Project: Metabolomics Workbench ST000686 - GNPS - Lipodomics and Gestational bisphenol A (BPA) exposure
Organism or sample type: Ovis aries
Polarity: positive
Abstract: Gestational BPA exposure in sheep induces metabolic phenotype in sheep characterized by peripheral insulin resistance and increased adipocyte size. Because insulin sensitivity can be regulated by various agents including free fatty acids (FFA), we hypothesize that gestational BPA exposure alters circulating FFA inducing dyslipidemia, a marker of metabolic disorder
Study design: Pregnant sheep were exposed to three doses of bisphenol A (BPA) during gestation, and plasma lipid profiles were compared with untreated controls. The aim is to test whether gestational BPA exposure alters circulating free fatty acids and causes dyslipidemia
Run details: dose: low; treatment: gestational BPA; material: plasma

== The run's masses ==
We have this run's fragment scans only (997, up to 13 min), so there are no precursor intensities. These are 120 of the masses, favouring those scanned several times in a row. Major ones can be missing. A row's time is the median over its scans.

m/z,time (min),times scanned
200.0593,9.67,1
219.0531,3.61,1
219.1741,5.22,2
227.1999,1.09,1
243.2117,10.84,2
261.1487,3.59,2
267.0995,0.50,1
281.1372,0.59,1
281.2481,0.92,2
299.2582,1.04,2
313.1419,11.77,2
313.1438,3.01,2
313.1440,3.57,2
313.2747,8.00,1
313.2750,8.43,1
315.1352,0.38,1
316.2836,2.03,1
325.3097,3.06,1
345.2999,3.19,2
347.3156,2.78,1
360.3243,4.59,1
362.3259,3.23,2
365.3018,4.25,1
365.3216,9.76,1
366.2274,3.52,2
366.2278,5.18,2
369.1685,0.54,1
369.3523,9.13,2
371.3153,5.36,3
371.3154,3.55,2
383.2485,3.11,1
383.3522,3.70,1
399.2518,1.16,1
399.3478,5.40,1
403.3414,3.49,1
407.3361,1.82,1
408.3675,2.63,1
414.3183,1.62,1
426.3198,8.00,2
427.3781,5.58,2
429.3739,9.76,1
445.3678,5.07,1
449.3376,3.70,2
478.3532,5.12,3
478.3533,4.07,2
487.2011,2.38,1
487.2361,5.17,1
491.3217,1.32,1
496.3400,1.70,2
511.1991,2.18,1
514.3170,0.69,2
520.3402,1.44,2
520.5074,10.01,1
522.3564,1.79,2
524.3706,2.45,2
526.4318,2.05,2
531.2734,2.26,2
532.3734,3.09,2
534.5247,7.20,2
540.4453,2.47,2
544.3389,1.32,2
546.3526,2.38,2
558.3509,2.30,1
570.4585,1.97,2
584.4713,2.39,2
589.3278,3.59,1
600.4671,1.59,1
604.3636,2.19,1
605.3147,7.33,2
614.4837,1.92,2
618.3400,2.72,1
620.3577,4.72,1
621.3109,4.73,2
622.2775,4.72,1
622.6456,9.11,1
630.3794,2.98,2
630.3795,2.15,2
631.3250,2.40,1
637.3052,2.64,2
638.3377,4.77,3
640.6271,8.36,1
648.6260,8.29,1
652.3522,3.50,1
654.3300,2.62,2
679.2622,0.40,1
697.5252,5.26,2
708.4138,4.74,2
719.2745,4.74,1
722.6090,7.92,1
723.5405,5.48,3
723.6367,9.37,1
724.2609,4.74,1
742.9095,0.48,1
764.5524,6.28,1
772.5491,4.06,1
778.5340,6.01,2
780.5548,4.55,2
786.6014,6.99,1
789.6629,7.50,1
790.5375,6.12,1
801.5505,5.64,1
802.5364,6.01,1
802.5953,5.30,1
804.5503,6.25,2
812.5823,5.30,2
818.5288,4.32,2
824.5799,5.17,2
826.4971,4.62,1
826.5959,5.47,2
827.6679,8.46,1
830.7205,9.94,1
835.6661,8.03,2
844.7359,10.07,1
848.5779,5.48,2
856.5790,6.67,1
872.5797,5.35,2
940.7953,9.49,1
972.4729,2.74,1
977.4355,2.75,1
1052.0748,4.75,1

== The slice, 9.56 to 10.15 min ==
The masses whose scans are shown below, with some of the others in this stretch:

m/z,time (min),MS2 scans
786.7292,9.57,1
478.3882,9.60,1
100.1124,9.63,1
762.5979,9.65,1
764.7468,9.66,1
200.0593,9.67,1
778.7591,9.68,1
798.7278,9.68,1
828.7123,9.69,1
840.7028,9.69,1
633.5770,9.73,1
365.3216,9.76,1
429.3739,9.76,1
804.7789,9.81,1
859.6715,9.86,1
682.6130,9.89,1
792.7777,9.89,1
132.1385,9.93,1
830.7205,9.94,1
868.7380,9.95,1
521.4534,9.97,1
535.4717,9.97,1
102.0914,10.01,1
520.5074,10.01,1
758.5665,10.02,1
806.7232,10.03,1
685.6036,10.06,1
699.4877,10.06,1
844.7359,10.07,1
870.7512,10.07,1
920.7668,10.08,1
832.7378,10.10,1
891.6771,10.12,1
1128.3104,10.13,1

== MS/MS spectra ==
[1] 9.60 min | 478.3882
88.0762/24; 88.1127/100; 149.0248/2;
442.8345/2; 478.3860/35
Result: Tentative composition C29H52NO4+. Class: Steroids and steroid derivatives.
Fragment ions:
478.3860 C29H52NO4+ (precursor)
88.1127 C5H14N+
88.0762 C4H10NO+

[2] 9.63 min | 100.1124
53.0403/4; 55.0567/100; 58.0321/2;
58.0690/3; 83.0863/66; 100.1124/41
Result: The ion is C6H14N+.

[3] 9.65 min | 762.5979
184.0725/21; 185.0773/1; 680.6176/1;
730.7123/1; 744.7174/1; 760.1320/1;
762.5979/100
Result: phosphatidylcholine; PC 34:0; C42H84NO8P; [M+H]+.
Fragment ions:
762.5979 C42H85NO8P+ (precursor)
680.6176 C42H82NO5+
184.0725 C5H15NO4P+

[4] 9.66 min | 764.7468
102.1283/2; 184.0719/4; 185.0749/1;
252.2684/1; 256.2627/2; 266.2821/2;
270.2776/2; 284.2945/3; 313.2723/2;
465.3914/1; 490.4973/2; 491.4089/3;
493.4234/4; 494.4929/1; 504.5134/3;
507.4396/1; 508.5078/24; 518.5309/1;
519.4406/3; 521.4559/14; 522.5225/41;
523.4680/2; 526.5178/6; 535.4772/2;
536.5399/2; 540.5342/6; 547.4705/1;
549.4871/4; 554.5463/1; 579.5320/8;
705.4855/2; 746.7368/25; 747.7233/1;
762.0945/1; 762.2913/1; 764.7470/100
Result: Tentative composition C49H98NO4+.
Fragment ions:
764.7470 C49H98NO4+ (precursor)
746.7368 C49H96NO3+
579.5320 C37H71O4+
540.5342 C34H70NO3+
536.5399 C35H70NO2+
526.5178 C33H68NO3+
523.4680 C33H63O4+
522.5225 C34H68NO2+
508.5078 C33H66NO2+
504.5134 C34H66NO+
490.4973 C33H64NO+
284.2945 C18H38NO+
270.2776 C17H36NO+
266.2821 C18H36N+
256.2627 C16H34NO+
102.1283 C6H16N+

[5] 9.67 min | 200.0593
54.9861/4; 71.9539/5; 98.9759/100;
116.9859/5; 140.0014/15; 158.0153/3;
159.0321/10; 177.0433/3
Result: Likely calcium adduct ion: CaC7H14NO3+.

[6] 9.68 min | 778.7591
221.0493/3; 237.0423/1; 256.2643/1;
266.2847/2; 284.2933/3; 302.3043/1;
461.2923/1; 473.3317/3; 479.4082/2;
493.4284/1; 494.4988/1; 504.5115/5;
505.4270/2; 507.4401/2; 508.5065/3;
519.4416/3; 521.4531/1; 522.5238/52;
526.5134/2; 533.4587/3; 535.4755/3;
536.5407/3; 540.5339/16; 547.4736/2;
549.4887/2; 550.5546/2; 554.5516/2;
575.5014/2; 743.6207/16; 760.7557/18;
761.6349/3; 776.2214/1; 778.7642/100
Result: Tentative composition C50H100NO4+.
Structure candidates for C50H99NO4 [M+H]+, most likely first:
12% CCCCCCCCCCCCCCCC(=O)NC(COC(=O)CCCCCCCCCCCCCCC)C(O)CCCCCCCCCCCCCCC (in silico)
88% not listed
Fragment ions:
778.7642 C50H100NO4+ (precursor)
760.7557 C50H98NO3+
540.5339 C34H70NO3+
536.5407 C35H70NO2+
522.5238 C34H68NO2+
508.5065 C33H66NO2+
504.5115 C34H66NO+
284.2933 C18H38NO+

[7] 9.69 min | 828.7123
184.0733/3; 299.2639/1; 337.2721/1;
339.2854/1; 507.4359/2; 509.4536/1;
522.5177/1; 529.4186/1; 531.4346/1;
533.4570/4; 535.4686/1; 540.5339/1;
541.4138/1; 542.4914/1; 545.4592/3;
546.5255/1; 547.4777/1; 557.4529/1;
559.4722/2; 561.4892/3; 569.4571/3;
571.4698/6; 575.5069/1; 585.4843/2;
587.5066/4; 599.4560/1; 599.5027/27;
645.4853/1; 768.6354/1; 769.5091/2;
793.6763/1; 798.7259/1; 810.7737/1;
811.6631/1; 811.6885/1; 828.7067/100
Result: Tentative composition C52H94NO6+.
Fragment ions:
828.7067 C52H94NO6+ (precursor)
599.5027 C39H67O4+
587.5066 C38H67O4+
585.4843 C38H65O4+
571.4698 C37H63O4+
569.4571 C37H61O4+
561.4892 C36H65O4+
559.4722 C36H63O4+
557.4529 C36H61O4+
545.4592 C35H61O4+
535.4686 C34H63O4+
533.4570 C34H61O4+
509.4536 C32H61O4+
337.2721 C21H37O3+

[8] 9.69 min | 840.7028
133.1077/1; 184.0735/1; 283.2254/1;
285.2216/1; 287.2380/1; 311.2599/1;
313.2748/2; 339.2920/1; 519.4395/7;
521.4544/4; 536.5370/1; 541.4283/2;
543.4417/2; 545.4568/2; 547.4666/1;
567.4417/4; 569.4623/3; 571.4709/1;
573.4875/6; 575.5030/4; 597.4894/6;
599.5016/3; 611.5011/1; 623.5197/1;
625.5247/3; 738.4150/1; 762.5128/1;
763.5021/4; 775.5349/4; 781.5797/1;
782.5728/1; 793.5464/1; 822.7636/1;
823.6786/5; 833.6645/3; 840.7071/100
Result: The ion is C53H94NO6+. Class: Glycerolipids.
Fragment ions:
840.7071 C53H94NO6+ (precursor)
823.6786 C53H91O6+
623.5197 C38H71O6+
611.5011 C40H67O4+
599.5016 C39H67O4+
597.4894 C39H65O4+
575.5030 C37H67O4+
573.4875 C37H65O4+
571.4709 C37H63O4+
567.4417 C37H59O4+
545.4568 C35H61O4+
543.4417 C35H59O4+
541.4283 C35H57O4+
536.5370 C35H70NO2+
521.4544 C33H61O4+
519.4395 C33H59O4+
313.2748 C19H37O3+
287.2380 C20H31O+
285.2216 C20H29O+
283.2254 C17H31O3+

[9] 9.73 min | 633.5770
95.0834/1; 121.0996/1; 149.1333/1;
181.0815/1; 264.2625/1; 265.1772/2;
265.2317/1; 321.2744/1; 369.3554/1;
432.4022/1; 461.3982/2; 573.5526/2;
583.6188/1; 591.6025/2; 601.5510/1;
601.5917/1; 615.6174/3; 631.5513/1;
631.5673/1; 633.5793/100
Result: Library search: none. Formula: undetermined. Losses from the precursor: CH4O to 601.5510, C2H4O2 to 573.5526. By mass alone: 149.1333 C11H17+.

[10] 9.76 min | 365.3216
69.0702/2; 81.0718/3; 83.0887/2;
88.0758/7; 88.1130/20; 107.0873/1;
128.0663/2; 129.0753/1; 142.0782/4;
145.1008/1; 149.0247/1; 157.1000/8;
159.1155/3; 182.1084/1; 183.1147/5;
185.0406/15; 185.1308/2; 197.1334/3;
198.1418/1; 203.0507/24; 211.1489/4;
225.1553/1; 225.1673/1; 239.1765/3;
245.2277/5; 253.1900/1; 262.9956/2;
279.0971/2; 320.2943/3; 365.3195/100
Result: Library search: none. Formula: undetermined. By mass alone: 145.1008 C11H13+, 88.1130 C5H14N+, 88.0758 C4H10NO+, 69.0702 C5H9+.

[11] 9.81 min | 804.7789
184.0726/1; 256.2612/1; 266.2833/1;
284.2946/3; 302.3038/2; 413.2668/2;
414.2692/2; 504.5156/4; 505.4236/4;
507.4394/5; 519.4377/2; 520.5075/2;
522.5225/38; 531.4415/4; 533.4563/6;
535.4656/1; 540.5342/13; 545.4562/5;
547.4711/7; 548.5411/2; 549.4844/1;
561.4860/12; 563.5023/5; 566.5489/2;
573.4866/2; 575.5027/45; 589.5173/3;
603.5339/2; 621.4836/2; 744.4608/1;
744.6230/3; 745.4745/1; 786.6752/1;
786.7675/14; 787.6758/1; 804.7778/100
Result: Tentative composition C52H102NO4+.

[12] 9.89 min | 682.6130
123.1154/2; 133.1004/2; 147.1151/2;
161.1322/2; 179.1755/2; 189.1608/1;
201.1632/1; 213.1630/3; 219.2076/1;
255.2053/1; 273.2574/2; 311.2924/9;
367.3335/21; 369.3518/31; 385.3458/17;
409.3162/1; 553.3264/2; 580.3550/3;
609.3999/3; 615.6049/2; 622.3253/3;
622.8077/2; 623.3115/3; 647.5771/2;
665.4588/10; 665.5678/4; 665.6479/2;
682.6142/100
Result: Probably CE 18:2;O, C45H76O3, as [M+NH4]+.
Fragment ions:
682.6142 C45H80NO3+ (precursor)
647.5771 C45H75O2+
615.6049 C42H79O2+
385.3458 C27H45O+
369.3518 C27H45+
367.3335 C27H43+
311.2924 C20H39O2+
273.2574 C20H33+
213.1630 C16H21+
161.1322 C12H17+
133.1004 C10H13+

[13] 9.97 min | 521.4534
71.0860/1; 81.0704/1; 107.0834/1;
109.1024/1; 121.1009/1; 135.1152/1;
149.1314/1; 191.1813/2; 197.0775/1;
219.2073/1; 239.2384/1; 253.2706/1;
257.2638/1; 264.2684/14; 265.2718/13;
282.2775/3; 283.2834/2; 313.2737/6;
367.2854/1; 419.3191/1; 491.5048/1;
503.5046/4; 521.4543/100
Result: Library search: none. Formula: undetermined. By mass alone: 121.1009 C9H13+, 109.1024 C8H13+, 81.0704 C6H9+, 71.0860 C5H11+.

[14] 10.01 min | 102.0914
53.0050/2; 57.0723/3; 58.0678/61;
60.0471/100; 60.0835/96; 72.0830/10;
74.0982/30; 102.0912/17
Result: Tentative composition C5H12NO+. Some main peaks are unassigned, so the spectrum may be mixed.

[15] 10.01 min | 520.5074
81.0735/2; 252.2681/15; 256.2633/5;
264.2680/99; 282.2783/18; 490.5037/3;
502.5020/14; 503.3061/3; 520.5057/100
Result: The fragments point to ceramide: Cer 18:1;O2/16:0, C34H67NO3, [M+H-H2O]+.
Fragment ions:
520.5057 C34H66NO2+ (precursor)
502.5020 C34H64NO+
282.2783 C18H36NO+
264.2680 C18H34N+
256.2633 C16H34NO+
252.2681 C17H34N+

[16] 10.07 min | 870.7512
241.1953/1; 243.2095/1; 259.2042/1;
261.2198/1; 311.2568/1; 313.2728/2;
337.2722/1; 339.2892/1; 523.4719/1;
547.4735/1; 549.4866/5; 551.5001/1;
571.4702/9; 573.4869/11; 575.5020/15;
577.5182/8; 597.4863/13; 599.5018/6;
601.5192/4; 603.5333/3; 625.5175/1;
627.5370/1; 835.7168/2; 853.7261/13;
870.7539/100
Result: triacylglycerol; TG 52:5; C55H96O6; [M+NH4]+.
Fragment ions:
870.7539 C55H100NO6+ (precursor)
853.7261 C55H97O6+
835.7168 C55H95O5+
627.5370 C41H71O4+
625.5175 C41H69O4+
603.5333 C39H71O4+
601.5192 C39H69O4+
599.5018 C39H67O4+
597.4863 C39H65O4+
577.5182 C37H69O4+
575.5020 C37H67O4+
573.4869 C37H65O4+
571.4702 C37H63O4+
551.5001 C35H67O4+
549.4866 C35H65O4+
523.4719 C33H63O4+
339.2892 C21H39O3+
337.2722 C21H37O3+
313.2728 C19H37O3+
311.2568 C19H35O3+
261.2198 C18H29O+
259.2042 C18H27O+
243.2095 C18H27+

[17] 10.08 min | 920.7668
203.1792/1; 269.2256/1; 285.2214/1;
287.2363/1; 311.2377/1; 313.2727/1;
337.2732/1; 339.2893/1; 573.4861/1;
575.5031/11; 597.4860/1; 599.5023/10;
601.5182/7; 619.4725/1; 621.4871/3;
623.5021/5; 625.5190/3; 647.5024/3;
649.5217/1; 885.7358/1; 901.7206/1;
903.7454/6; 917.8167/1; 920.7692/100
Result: [M+NH4]+ of TG 56:8, C59H98O6 (rule-based lipid annotation). Only the total of carbons and double bonds is known.
Fragment ions:
920.7692 C59H102NO6+ (precursor)
903.7454 C59H99O6+
885.7358 C59H97O5+
649.5217 C43H69O4+
647.5024 C43H67O4+
625.5190 C41H69O4+
623.5021 C41H67O4+
621.4871 C41H65O4+
619.4725 C41H63O4+
601.5182 C39H69O4+
599.5023 C39H67O4+
597.4860 C39H65O4+
575.5031 C37H67O4+
573.4861 C37H65O4+
339.2893 C21H39O3+
337.2732 C21H37O3+
313.2727 C19H37O3+
311.2377 C22H31O+
287.2363 C20H31O+
285.2214 C20H29O+
269.2256 C20H29+
203.1792 C15H23+

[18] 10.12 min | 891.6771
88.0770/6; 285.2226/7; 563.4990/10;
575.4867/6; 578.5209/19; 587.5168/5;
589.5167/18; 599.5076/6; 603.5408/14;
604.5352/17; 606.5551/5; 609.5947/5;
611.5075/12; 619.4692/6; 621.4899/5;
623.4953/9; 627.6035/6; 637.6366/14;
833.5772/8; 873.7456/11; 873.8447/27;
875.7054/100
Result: Comes out with scan 16, and the two masses fit one molecule, C55H96O6, as [M+NH4]+ there and [M+K]+ here. The ion is then C55H96KO6+.

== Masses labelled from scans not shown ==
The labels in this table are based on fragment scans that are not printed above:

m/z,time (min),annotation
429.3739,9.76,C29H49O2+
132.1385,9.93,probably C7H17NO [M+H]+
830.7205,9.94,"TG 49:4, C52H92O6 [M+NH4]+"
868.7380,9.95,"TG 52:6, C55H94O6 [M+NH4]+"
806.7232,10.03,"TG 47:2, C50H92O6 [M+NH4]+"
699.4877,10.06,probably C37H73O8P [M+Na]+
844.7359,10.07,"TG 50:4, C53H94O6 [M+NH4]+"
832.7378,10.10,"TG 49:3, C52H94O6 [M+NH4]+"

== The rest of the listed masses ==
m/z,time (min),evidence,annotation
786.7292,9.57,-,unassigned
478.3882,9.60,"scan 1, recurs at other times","tentatively C29H52NO4+ (perhaps background, or a peak's tail)"
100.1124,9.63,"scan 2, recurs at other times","probably C6H14N+ (perhaps background, or a peak's tail)"
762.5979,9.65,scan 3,"PC 34:0, C42H84NO8P [M+H]+"
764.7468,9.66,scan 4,tentatively C49H98NO4+
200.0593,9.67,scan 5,probably a calcium adduct ion
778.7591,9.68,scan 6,tentatively C50H100NO4+
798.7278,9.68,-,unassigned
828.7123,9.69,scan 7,tentatively C52H94NO6+
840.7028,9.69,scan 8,C53H94NO6+
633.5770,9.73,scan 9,unassigned
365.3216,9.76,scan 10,unassigned
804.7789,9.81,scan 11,tentatively C52H102NO4+
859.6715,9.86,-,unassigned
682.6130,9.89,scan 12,"likely CE 18:2;O, C45H76O3 [M+NH4]+"
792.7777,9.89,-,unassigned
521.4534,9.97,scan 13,unassigned
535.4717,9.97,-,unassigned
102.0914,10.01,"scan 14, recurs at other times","tentatively C5H12NO+ (the spectrum may be mixed) (perhaps background, or a peak's tail)"
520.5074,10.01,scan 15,"Cer 18:1;O2/16:0, C34H67NO3 [M+H-H2O]+"
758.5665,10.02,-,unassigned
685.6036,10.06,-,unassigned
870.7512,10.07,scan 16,"TG 52:5, C55H96O6 [M+NH4]+"
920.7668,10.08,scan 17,"TG 56:8, C59H98O6 [M+NH4]+"
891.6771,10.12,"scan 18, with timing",probably [M+K]+ of the molecule that gives 870.7512 (TG 52:5)
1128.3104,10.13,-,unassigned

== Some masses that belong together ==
- At 10.07 min, 2 masses probably come from one molecule, TG 52:5 (C55H96O6): 870.7512 [M+NH4]+ and 891.6771 [M+K]+.